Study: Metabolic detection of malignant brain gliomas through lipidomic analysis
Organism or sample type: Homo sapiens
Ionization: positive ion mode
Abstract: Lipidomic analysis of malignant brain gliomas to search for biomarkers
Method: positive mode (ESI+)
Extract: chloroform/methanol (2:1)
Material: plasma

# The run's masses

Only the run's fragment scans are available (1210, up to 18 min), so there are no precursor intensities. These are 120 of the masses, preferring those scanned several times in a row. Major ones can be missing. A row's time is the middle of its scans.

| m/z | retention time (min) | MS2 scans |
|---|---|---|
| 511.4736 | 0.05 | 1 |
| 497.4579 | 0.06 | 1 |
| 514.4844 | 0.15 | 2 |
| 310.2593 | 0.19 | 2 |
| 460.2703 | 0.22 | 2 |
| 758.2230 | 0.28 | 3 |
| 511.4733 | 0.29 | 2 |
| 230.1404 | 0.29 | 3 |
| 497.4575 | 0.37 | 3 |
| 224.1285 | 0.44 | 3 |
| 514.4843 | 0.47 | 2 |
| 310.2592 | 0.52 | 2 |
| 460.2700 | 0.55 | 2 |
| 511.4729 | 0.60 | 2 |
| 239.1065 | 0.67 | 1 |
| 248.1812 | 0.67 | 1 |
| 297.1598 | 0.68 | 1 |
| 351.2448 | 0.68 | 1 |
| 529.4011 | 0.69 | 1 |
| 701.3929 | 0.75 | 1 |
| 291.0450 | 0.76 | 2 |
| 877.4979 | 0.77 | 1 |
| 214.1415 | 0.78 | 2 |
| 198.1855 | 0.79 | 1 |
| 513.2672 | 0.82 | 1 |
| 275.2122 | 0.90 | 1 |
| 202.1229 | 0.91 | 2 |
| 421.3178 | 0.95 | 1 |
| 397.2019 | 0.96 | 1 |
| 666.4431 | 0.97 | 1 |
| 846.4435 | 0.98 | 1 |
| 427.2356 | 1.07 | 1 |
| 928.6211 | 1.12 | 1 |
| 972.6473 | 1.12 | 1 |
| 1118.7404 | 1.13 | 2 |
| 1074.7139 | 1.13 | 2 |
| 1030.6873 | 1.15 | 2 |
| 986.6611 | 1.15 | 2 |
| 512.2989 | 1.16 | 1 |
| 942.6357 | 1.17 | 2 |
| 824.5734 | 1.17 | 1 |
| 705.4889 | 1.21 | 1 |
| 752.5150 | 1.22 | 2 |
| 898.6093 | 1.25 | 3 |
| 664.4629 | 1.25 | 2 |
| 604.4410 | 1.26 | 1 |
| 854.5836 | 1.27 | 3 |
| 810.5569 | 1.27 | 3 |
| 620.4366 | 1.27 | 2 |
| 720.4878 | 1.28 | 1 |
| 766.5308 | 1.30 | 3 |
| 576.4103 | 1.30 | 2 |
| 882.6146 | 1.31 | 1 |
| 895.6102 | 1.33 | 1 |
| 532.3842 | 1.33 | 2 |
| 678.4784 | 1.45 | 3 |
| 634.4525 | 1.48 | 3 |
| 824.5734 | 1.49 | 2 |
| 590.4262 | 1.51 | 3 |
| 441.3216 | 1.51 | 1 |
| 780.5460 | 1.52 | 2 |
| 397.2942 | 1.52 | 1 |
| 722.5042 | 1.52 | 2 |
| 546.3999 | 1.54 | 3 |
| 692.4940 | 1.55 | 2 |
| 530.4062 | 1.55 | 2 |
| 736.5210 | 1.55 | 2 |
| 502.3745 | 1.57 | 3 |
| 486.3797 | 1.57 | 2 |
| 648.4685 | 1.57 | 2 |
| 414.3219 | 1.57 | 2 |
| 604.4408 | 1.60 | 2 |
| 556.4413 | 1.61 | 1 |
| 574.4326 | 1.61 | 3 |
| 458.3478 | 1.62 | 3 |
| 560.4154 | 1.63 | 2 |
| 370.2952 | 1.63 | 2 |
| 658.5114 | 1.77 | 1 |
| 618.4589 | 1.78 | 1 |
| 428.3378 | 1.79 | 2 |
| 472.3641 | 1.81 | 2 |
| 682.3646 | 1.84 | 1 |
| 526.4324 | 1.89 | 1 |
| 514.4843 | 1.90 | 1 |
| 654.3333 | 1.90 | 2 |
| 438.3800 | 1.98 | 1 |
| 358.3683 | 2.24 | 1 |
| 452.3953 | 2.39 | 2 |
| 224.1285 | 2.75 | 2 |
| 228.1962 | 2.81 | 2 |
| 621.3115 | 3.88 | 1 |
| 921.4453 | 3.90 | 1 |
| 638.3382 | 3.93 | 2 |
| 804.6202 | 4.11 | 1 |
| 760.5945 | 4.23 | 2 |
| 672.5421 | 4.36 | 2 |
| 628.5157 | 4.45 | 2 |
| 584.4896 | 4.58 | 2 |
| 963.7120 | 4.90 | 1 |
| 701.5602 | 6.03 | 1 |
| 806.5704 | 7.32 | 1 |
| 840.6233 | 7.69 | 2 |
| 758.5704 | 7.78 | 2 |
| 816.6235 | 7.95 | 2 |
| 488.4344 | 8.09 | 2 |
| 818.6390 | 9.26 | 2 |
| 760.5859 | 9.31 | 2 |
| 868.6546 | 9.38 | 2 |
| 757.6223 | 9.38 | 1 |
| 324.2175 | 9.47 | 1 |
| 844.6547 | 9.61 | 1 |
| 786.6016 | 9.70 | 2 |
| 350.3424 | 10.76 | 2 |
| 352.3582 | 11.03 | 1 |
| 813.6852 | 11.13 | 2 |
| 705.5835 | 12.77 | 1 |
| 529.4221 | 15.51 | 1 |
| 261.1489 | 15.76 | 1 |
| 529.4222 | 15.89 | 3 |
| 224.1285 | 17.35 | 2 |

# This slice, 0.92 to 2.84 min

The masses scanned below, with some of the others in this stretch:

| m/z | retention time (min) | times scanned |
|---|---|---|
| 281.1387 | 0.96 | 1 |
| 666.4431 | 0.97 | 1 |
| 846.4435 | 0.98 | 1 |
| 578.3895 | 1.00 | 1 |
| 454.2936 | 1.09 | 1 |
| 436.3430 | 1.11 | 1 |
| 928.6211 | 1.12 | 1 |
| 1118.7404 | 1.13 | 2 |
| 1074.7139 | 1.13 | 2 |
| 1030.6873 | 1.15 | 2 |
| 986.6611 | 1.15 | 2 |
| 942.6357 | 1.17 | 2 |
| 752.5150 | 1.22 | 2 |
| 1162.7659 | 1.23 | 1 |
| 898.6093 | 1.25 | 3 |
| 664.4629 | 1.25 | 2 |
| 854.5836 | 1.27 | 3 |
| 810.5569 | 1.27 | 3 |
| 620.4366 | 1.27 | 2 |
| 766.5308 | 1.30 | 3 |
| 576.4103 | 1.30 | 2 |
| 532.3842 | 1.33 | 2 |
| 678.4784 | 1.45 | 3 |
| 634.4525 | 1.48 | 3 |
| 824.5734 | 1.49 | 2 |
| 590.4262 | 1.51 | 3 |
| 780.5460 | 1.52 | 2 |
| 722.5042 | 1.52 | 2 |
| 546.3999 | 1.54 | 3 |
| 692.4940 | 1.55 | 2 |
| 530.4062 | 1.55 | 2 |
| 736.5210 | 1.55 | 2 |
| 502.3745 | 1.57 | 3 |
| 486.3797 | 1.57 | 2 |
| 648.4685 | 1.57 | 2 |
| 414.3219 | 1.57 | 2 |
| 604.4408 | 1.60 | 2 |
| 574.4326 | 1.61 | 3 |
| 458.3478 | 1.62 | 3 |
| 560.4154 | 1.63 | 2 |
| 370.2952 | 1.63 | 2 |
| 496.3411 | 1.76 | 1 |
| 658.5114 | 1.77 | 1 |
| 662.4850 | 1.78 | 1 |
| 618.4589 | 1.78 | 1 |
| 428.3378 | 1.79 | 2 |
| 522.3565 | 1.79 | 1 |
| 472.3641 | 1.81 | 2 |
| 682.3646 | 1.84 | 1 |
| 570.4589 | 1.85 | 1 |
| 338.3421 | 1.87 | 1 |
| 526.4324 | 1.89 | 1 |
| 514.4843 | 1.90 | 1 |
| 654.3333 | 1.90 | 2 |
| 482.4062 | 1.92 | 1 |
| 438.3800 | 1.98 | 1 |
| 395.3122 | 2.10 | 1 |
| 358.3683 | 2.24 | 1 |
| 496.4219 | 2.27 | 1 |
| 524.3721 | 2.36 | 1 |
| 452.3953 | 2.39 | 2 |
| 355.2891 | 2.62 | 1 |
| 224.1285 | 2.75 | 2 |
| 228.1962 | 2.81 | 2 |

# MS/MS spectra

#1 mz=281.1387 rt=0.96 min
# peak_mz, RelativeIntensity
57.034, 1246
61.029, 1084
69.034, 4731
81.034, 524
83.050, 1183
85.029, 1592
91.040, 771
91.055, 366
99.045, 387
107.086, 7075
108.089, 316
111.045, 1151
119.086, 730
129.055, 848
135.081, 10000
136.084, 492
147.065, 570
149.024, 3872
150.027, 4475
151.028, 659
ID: The ion is C15H21O5+. Estimated probability 1.00.
Annotated peaks: 149.024 = C8H5O3+ | 147.065 = C6H11O4+ | 135.081 = C9H11O+ | 129.055 = C6H9O3+ | 119.086 = C9H11+ | 111.045 = C6H7O2+ | 107.086 = C8H11+ | 91.040 = C3H7O3+ | 85.029 = C4H5O2+ | 83.050 = C5H7O+ | 81.034 = C5H5O+ | 69.034 = C4H5O+ | 61.029 = C2H5O2+ | 57.034 = C3H5O+
Candidates for C15H22O6 [M+H-H2O]+, with the chance of each: Cc1ccc(C2OC(CO)C(O)C(C(O)CO)O2)cc1C: 27% | Cc1ccc(C2OCC(O)C(C(O)C(O)CO)O2)cc1C: 9% | Cc1ccc(C2OCC(O)C(C(O)C(O)CO)O2)c(C)c1: 7% | none of these: 57%

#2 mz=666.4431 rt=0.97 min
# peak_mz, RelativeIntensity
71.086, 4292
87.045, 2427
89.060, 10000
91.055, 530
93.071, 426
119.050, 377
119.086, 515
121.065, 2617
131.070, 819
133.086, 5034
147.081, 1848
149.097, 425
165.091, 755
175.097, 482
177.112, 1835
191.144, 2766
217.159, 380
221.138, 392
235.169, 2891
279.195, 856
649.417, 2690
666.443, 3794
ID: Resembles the [M+NH4]+ spectrum of Nonoxynol-9 (CCCCCCCCCc1ccc(OCCOCCOCCOCCOCCOCCOCCOCCOCCO)cc1, m/z 634.4525); the precursor differs by +O2. Likely C33H60O12, observed as [M+NH4]+. The scaffold is a hypothesis.
Annotated peaks: 666.443 = C33H64NO12+ (precursor) | 649.417 = C33H61O12+ loss of NH3 | 177.112 = C8H17O4+ | 175.097 = C8H15O4+ | 165.091 = C10H13O2+ | 149.097 = C10H13O+ | 147.081 = C10H11O+ | 133.086 = C6H13O3+ | 131.070 = C6H11O3+ | 121.065 = C8H9O+ | 119.086 = C9H11+ | 119.050 = C8H7O+ | 93.071 = C7H9+ | 91.055 = C7H7+ | 89.060 = C4H9O2+ | 87.045 = C4H7O2+ | 71.086 = C5H11+

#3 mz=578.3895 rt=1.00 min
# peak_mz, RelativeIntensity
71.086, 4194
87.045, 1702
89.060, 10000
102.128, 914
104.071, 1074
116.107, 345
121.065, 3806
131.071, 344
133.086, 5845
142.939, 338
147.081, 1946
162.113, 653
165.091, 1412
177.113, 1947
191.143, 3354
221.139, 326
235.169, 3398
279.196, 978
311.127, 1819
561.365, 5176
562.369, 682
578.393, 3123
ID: The ion is C29H56NO10+. Estimated probability 0.97.
Annotated peaks: 578.393 = C29H56NO10+ (precursor) | 561.365 = C29H53O10+ loss of NH3 | 279.196 = C17H27O3+ | 191.143 = C13H19O+ | 177.113 = C8H17O4+ | 165.091 = C10H13O2+ | 162.113 = C7H16NO3+ | 147.081 = C10H11O+ | 133.086 = C6H13O3+ | 121.065 = C8H9O+ | 89.060 = C4H9O2+ | 87.045 = C4H7O2+ | 71.086 = C5H11+

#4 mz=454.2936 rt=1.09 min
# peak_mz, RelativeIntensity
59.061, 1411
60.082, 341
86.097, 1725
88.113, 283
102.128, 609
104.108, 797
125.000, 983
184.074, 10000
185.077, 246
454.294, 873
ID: LPC 13:0, C21H44NO7P, [M+H]+; lysophosphatidylcholine by its class-specific fragments.
Annotated peaks: 454.294 = C21H45NO7P+ (precursor) | 184.074 = C5H15NO4P+ | 125.000 = C2H6O4P+ | 104.108 = C5H14NO+ | 102.128 = C6H16N+ | 86.097 = C5H12N+

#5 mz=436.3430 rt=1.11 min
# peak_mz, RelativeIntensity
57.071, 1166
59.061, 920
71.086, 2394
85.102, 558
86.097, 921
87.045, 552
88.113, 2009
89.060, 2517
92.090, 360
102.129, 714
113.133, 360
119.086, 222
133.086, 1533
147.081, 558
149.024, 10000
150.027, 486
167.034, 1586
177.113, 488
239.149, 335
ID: The ion is C26H46NO4+. Estimated probability 0.94. Likely class: Benzene and substituted derivatives.
Annotated peaks: 167.034 = C8H7O4+ | 149.024 = C8H5O3+ | 147.081 = C10H11O+ | 87.045 = C4H7O2+ | 85.102 = C6H13+ | 71.086 = C5H11+ | 57.071 = C4H9+

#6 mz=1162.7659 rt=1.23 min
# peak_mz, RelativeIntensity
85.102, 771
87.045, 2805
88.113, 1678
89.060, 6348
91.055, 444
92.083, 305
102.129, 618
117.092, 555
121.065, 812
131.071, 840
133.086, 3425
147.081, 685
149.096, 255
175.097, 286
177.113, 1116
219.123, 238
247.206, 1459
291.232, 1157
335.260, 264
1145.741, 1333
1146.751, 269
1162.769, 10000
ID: Mass differences fit NH3 to 1145.741. Low-mass fragments fit 133.086 C6H13O3+, 131.071 C6H11O3+, 121.065 C8H9O+, 117.092 C6H13O2+, 102.129 C6H16N+, 91.055 C7H7+, 89.060 C4H9O2+, 88.113 C5H14N+, 87.045 C4H7O2+, 85.102 C6H13+. No formula scored well. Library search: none.

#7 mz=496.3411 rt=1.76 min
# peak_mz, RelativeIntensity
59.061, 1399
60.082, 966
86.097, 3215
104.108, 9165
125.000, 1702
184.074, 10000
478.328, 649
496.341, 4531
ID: Lipid: LPC 16:0 (C24H50NO7P, [M+H]+).
Annotated peaks: 496.341 = C24H51NO7P+ (precursor) | 184.074 = C5H15NO4P+ | 125.000 = C2H6O4P+ | 104.108 = C5H14NO+ | 86.097 = C5H12N+ | 60.082 = C3H10N+

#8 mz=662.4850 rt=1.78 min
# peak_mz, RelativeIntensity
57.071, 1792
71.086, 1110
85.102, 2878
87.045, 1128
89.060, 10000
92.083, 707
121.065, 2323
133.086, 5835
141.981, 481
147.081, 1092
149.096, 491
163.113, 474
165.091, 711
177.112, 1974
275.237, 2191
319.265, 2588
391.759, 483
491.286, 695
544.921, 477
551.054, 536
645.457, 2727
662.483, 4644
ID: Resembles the [M+NH4]+ spectrum of Nonoxynol-9 (CCCCCCCCCc1ccc(OCCOCCOCCOCCOCCOCCOCCOCCOCCO)cc1, m/z 634.4525); the precursor differs by +C2H4. So [M+NH4]+ of C35H64O10. The link is tentative.
Annotated peaks: 662.483 = C35H68NO10+ (precursor) | 491.286 = C24H43O10+ | 319.265 = C21H35O2+ | 165.091 = C10H13O2+ | 163.113 = C11H15O+ | 149.096 = C10H13O+ | 147.081 = C10H11O+ | 121.065 = C8H9O+ | 87.045 = C4H7O2+ | 85.102 = C6H13+ | 71.086 = C5H11+ | 57.071 = C4H9+

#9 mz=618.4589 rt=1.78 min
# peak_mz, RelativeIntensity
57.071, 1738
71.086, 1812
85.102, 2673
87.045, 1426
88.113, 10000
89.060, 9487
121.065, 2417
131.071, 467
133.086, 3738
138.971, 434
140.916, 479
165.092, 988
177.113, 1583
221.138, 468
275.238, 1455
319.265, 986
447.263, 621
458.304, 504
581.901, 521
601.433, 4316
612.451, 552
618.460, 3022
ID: The ion is C33H64NO9+. Estimated probability 1.00. Likely class: Phenol ethers.
Annotated peaks: 618.460 = C33H64NO9+ (precursor) | 601.433 = C33H61O9+ loss of NH3 | 319.265 = C21H35O2+ | 275.238 = C19H31O+ | 165.092 = C10H13O2+ | 131.071 = C6H11O3+ | 121.065 = C8H9O+ | 87.045 = C4H7O2+ | 85.102 = C6H13+ | 71.086 = C5H11+ | 57.071 = C4H9+

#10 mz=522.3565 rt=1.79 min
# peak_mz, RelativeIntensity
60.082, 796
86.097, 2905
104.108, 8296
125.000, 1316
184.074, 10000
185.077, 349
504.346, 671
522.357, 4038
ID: Lipid: LPC 18:1 (C26H52NO7P, [M+H]+).
Annotated peaks: 522.357 = C26H53NO7P+ (precursor) | 504.346 = C26H51NO6P+ loss of H2O | 184.074 = C5H15NO4P+ | 125.000 = C2H6O4P+ | 104.108 = C5H14NO+ | 86.097 = C5H12N+ | 60.082 = C3H10N+

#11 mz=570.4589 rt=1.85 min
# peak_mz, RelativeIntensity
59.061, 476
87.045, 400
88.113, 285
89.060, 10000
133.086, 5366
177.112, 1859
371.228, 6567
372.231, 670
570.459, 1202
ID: Likely formula C29H60O9 ([M+NH4]+, ion C29H64NO9+). Estimated probability 0.96. Likely class: Organooxygen compounds.
Annotated peaks: 570.459 = C29H64NO9+ (precursor) | 371.228 = C16H35O9+ | 177.112 = C8H17O4+ | 133.086 = C6H13O3+ | 89.060 = C4H9O2+ | 87.045 = C4H7O2+
Candidates for C29H60O9 [M+NH4]+, with the chance of each: CCCCCCCCCCCC(C)OCCOCCOCCOCCOCCOCCOCCOCCO: 26% | CCCCCCCCCCCCCOCCOCCOCCOCCOCCOCCOCCOCCO: 14% | CCCCCCCCCCC(CC)OCCOCCOCCOCCOCCOCCOCCOCCO (in silico): 4% | CCCCCCC(CCCCCC)OCCOCCOCCOCCOCCOCCOCCOCCO (in silico): 3% | none of these: 53%

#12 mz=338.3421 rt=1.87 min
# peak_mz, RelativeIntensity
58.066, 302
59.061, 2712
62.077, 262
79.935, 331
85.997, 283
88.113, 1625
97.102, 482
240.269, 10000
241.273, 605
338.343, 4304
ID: The ion is C22H44NO+. Estimated probability 0.93.
Annotated peaks: 338.343 = C22H44NO+ (precursor) | 240.269 = C16H34N+ loss of C6H10O | 97.102 = C7H13+ | 88.113 = C5H14N+
Candidates, with the chance of each: C=C(C)CCCCCCCN(CCCCCC)CC1(CO)CCC1 as [M+H]+: 8% | dimethyl-(3-oxoheptadec-1-en-4-yl)-propylazanium, C=CC(=O)C(CCCCCCCCCCCCC)[N+](C)(C)CCC as [M]+: 5% | C=C(CCCCCCCCCCNC(=O)CC(C)(C)C)C(C)(C)C as [M+H]+: 4% | none of these: 83%

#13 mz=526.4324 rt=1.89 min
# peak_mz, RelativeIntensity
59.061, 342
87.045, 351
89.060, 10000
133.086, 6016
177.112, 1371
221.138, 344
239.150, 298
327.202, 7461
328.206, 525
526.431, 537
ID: Likely formula C27H56O8 ([M+NH4]+, ion C27H60NO8+). Estimated probability 0.99. Likely class: Organooxygen compounds.
Annotated peaks: 526.431 = C27H60NO8+ (precursor) | 327.202 = C14H31O8+
Candidates for C27H56O8 [M+NH4]+, with the chance of each: CCCCCCCCCCCCCOCCOCCOCCOCCOCCOCCOCCO: 19% | CCCCCCCCCCCC(C)OCCOCCOCCOCCOCCOCCOCCO (in silico): 10% | none of these: 71%

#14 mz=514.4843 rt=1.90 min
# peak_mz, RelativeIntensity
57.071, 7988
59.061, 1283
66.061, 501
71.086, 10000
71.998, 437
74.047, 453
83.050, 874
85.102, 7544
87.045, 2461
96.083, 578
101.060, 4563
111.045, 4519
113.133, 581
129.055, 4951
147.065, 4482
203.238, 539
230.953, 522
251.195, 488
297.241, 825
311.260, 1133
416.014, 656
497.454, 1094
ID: Likely formula C31H60O4 ([M+NH4]+, ion C31H64NO4+). Estimated probability 0.98. Likely class: Fatty Acyls.
Annotated peaks: 147.065 = C6H11O4+ | 129.055 = C6H9O3+ | 113.133 = C8H17+ | 111.045 = C6H7O2+ | 101.060 = C5H9O2+ | 87.045 = C4H7O2+ | 85.102 = C6H13+ | 83.050 = C5H7O+ | 71.086 = C5H11+ | 57.071 = C4H9+
Candidates for C31H60O4 [M+NH4]+, with the chance of each: 1-O-dodecyl 6-O-tridecyl hexanedioate, CCCCCCCCCCCCCOC(=O)CCCCC(=O)OCCCCCCCCCCCC: 11% | CC(C)CCCCCCCCCCOC(=O)CCCCC(=O)OCCCCCCCCCC(C)C (in silico): 4% | none of these: 85%

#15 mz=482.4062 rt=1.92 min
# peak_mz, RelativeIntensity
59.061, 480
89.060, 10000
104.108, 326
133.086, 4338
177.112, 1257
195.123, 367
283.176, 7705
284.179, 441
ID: Likely formula C25H52O7 ([M+NH4]+, ion C25H56NO7+). Estimated probability 0.92. Likely class: Organooxygen compounds.
Annotated peaks: 283.176 = C12H27O7+
Candidates for C25H52O7 [M+NH4]+, with the chance of each: CCCCCCCCCCCCCOCCOCCOCCOCCOCCOCCO: 28% | CCCCCCCCCCCC(C)OCCOCCOCCOCCOCCOCCO (in silico): 6% | none of these: 66%

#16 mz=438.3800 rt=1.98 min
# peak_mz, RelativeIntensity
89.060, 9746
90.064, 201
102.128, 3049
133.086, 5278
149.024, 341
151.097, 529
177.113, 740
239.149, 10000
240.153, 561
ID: The ion is C23H52NO6+. Estimated probability 0.96. Likely class: Organooxygen compounds.
Annotated peaks: 239.149 = C10H23O6+ | 151.097 = C6H15O4+

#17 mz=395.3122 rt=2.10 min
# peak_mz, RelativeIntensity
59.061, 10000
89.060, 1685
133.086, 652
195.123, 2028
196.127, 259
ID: The ion is C19H43N2O6+. Another ion of the same compound would help confirm this. Estimated probability 0.95.
Annotated peaks: 195.123 = C8H19O5+ | 133.086 = C6H13O3+ | 89.060 = C4H9O2+ | 59.061 = C2H7N2+

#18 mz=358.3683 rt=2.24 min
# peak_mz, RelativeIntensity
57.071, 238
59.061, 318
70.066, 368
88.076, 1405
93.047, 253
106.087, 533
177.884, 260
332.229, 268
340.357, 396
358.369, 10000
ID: The ion is C22H48NO2+. Estimated probability 1.00.
Annotated peaks: 358.369 = C22H48NO2+ (precursor) | 57.071 = C4H9+

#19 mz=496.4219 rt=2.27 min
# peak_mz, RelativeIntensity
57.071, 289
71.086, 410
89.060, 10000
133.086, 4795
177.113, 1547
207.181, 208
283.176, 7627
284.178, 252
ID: Likely formula C26H54O7 ([M+NH4]+, ion C26H58NO7+). Estimated probability 0.91. Likely class: Organooxygen compounds.
Annotated peaks: 283.176 = C12H27O7+ | 71.086 = C5H11+

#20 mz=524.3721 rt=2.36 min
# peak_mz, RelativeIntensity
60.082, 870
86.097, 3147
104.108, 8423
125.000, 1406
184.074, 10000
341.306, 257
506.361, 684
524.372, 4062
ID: [M+H]+ of LPC 18:0, C26H54NO7P (rule-based lipid annotation). The spectrum gives chain length, not branching or attachment site.
Annotated peaks: 524.372 = C26H55NO7P+ (precursor) | 506.361 = C26H53NO6P+ loss of H2O | 184.074 = C5H15NO4P+ | 125.000 = C2H6O4P+ | 104.108 = C5H14NO+ | 86.097 = C5H12N+ | 60.082 = C3H10N+

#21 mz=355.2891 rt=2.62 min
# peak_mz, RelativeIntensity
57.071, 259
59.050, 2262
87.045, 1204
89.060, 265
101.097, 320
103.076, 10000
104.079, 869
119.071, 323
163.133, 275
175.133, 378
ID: Likely formula C17H36O6 ([M+NH4]+, ion C17H40NO6+). What was isolated is the M+1 isotope of that ion. Estimated probability 0.80.

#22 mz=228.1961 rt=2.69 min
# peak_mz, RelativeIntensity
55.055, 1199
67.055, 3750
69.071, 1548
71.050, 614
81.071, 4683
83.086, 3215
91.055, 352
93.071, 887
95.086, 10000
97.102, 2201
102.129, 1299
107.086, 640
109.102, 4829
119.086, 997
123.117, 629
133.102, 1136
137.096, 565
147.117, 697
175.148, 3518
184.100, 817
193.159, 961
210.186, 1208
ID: The ion is C13H26NO2+. Estimated probability 1.00. Likely class: Fatty Acyls.
Annotated peaks: 210.186 = C13H24NO+ loss of H2O | 193.159 = C13H21O+ loss of H2O + NH3 | 175.148 = C13H19+ loss of 2 H2O + NH3 | 147.117 = C11H15+ | 133.102 = C10H13+ | 123.117 = C9H15+ | 119.086 = C9H11+ | 109.102 = C8H13+ | 107.086 = C8H11+ | 102.129 = C6H16N+ | 97.102 = C7H13+ | 95.086 = C7H11+ | 93.071 = C7H9+ | 83.086 = C6H11+ | 81.071 = C6H9+ | 71.050 = C4H7O+ | 69.071 = C5H9+ | 67.055 = C5H7+ | 55.055 = C4H7+

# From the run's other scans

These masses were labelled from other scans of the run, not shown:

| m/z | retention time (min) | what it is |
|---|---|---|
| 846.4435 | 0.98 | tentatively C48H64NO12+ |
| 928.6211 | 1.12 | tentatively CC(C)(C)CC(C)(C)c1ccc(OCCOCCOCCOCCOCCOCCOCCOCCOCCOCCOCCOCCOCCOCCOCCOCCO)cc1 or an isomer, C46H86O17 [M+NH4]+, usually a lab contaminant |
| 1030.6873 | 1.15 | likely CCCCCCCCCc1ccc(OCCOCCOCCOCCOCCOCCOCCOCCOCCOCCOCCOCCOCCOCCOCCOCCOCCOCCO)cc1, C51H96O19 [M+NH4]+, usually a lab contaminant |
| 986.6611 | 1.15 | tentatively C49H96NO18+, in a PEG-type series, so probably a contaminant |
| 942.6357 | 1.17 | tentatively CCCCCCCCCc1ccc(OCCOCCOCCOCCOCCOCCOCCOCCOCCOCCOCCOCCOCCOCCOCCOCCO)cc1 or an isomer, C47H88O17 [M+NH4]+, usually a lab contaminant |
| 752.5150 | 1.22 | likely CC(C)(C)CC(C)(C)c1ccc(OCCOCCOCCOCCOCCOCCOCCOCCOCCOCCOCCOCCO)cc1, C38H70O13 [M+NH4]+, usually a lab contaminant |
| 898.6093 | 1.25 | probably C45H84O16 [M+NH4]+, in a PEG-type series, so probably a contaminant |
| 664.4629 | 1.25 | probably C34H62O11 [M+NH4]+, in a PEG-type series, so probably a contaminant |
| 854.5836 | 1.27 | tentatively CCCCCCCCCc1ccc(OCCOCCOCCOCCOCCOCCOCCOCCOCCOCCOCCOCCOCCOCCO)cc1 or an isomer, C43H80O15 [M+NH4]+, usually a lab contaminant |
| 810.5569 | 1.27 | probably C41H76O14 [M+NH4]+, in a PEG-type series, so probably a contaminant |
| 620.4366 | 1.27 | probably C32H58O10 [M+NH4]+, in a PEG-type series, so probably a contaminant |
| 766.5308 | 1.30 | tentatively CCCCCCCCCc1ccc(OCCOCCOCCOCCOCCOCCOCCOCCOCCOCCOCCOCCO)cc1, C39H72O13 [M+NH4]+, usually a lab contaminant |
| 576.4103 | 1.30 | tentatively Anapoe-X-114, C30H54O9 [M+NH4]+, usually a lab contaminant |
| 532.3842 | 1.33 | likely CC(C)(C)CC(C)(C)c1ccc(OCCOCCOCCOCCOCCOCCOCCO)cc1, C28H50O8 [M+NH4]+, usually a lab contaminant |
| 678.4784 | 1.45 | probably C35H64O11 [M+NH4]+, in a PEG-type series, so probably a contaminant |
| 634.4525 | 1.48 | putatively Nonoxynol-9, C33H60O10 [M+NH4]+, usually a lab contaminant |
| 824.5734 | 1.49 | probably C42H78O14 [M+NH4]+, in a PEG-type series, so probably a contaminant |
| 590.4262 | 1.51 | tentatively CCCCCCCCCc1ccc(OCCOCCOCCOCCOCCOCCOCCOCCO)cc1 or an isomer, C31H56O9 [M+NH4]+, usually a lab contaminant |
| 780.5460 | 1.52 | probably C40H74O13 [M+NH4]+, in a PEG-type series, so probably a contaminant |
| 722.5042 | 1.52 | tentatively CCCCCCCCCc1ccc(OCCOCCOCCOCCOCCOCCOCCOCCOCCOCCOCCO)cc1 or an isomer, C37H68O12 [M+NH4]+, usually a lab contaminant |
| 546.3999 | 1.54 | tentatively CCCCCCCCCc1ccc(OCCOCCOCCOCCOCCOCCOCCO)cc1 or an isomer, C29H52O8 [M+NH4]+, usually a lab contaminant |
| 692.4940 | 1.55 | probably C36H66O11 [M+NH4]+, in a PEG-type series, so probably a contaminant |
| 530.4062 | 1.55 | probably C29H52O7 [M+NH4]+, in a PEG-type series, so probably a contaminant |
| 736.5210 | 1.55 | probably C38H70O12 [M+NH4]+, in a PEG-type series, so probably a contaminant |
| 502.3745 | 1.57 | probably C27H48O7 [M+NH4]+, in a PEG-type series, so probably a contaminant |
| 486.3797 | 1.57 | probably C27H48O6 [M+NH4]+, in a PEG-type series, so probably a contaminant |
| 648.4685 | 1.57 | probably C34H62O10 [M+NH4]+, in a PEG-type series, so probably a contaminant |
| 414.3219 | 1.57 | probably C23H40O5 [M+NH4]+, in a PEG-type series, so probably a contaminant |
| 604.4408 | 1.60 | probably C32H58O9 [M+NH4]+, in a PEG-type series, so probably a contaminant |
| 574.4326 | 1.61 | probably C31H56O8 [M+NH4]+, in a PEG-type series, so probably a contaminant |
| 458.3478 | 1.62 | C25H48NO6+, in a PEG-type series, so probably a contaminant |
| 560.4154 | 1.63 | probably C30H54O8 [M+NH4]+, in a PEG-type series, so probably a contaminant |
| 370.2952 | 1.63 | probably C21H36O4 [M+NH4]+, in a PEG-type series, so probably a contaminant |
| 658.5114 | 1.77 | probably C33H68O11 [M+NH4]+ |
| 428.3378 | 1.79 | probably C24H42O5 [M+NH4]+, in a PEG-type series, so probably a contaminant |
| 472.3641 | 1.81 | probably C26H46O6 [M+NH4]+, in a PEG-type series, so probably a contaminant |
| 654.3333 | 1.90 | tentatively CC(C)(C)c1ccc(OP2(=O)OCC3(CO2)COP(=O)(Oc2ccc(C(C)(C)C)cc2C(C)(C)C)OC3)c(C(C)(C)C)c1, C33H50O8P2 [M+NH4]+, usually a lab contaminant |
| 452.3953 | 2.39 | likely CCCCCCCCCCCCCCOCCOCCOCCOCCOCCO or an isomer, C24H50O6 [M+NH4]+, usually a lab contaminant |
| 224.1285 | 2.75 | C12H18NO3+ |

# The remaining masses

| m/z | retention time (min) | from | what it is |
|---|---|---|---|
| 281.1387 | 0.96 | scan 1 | C15H21O5+ |
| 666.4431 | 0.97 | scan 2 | probably C33H60O12 [M+NH4]+ |
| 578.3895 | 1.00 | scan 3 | C29H56NO10+ |
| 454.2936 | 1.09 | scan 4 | LPC 13:0, C21H44NO7P [M+H]+ |
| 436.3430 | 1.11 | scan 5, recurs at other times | C26H46NO4+ (perhaps background, or a peak's tail) |
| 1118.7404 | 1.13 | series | probably an ethoxylated polymer, in a series 44.026 Da apart in neutral mass |
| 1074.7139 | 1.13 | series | probably an ethoxylated polymer, in a series 44.026 Da apart in neutral mass |
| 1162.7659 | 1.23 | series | probably an ethoxylated polymer, in a series 44.026 Da apart in neutral mass |
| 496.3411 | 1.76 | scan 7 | LPC 16:0, C24H50NO7P [M+H]+ |
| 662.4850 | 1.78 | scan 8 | probably C35H64O10 [M+NH4]+, in a PEG-type series, so probably a contaminant |
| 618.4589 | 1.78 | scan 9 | C33H64NO9+, in a PEG-type series, so probably a contaminant |
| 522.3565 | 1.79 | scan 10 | LPC 18:1, C26H52NO7P [M+H]+ |
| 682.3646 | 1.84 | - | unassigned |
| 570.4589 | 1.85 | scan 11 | probably C29H60O9 [M+NH4]+ |
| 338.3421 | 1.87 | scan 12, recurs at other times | C22H44NO+ (perhaps background, or a peak's tail) |
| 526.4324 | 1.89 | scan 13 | probably C27H56O8 [M+NH4]+ |
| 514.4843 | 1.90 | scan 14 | probably C31H60O4 [M+NH4]+ |
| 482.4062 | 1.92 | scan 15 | probably C25H52O7 [M+NH4]+ |
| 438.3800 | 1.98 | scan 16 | C23H52NO6+ |
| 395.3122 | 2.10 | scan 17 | probably C19H43N2O6+ |
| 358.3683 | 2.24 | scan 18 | C22H48NO2+ |
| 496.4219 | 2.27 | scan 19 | probably C26H54O7 [M+NH4]+, in a PEG-type series, so probably a contaminant |
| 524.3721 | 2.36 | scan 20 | LPC 18:0, C26H54NO7P [M+H]+ |
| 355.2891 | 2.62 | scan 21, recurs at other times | perhaps an isotope peak of C17H40NO6+ (perhaps background, or a peak's tail) |
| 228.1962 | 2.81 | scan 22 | C13H26NO2+ |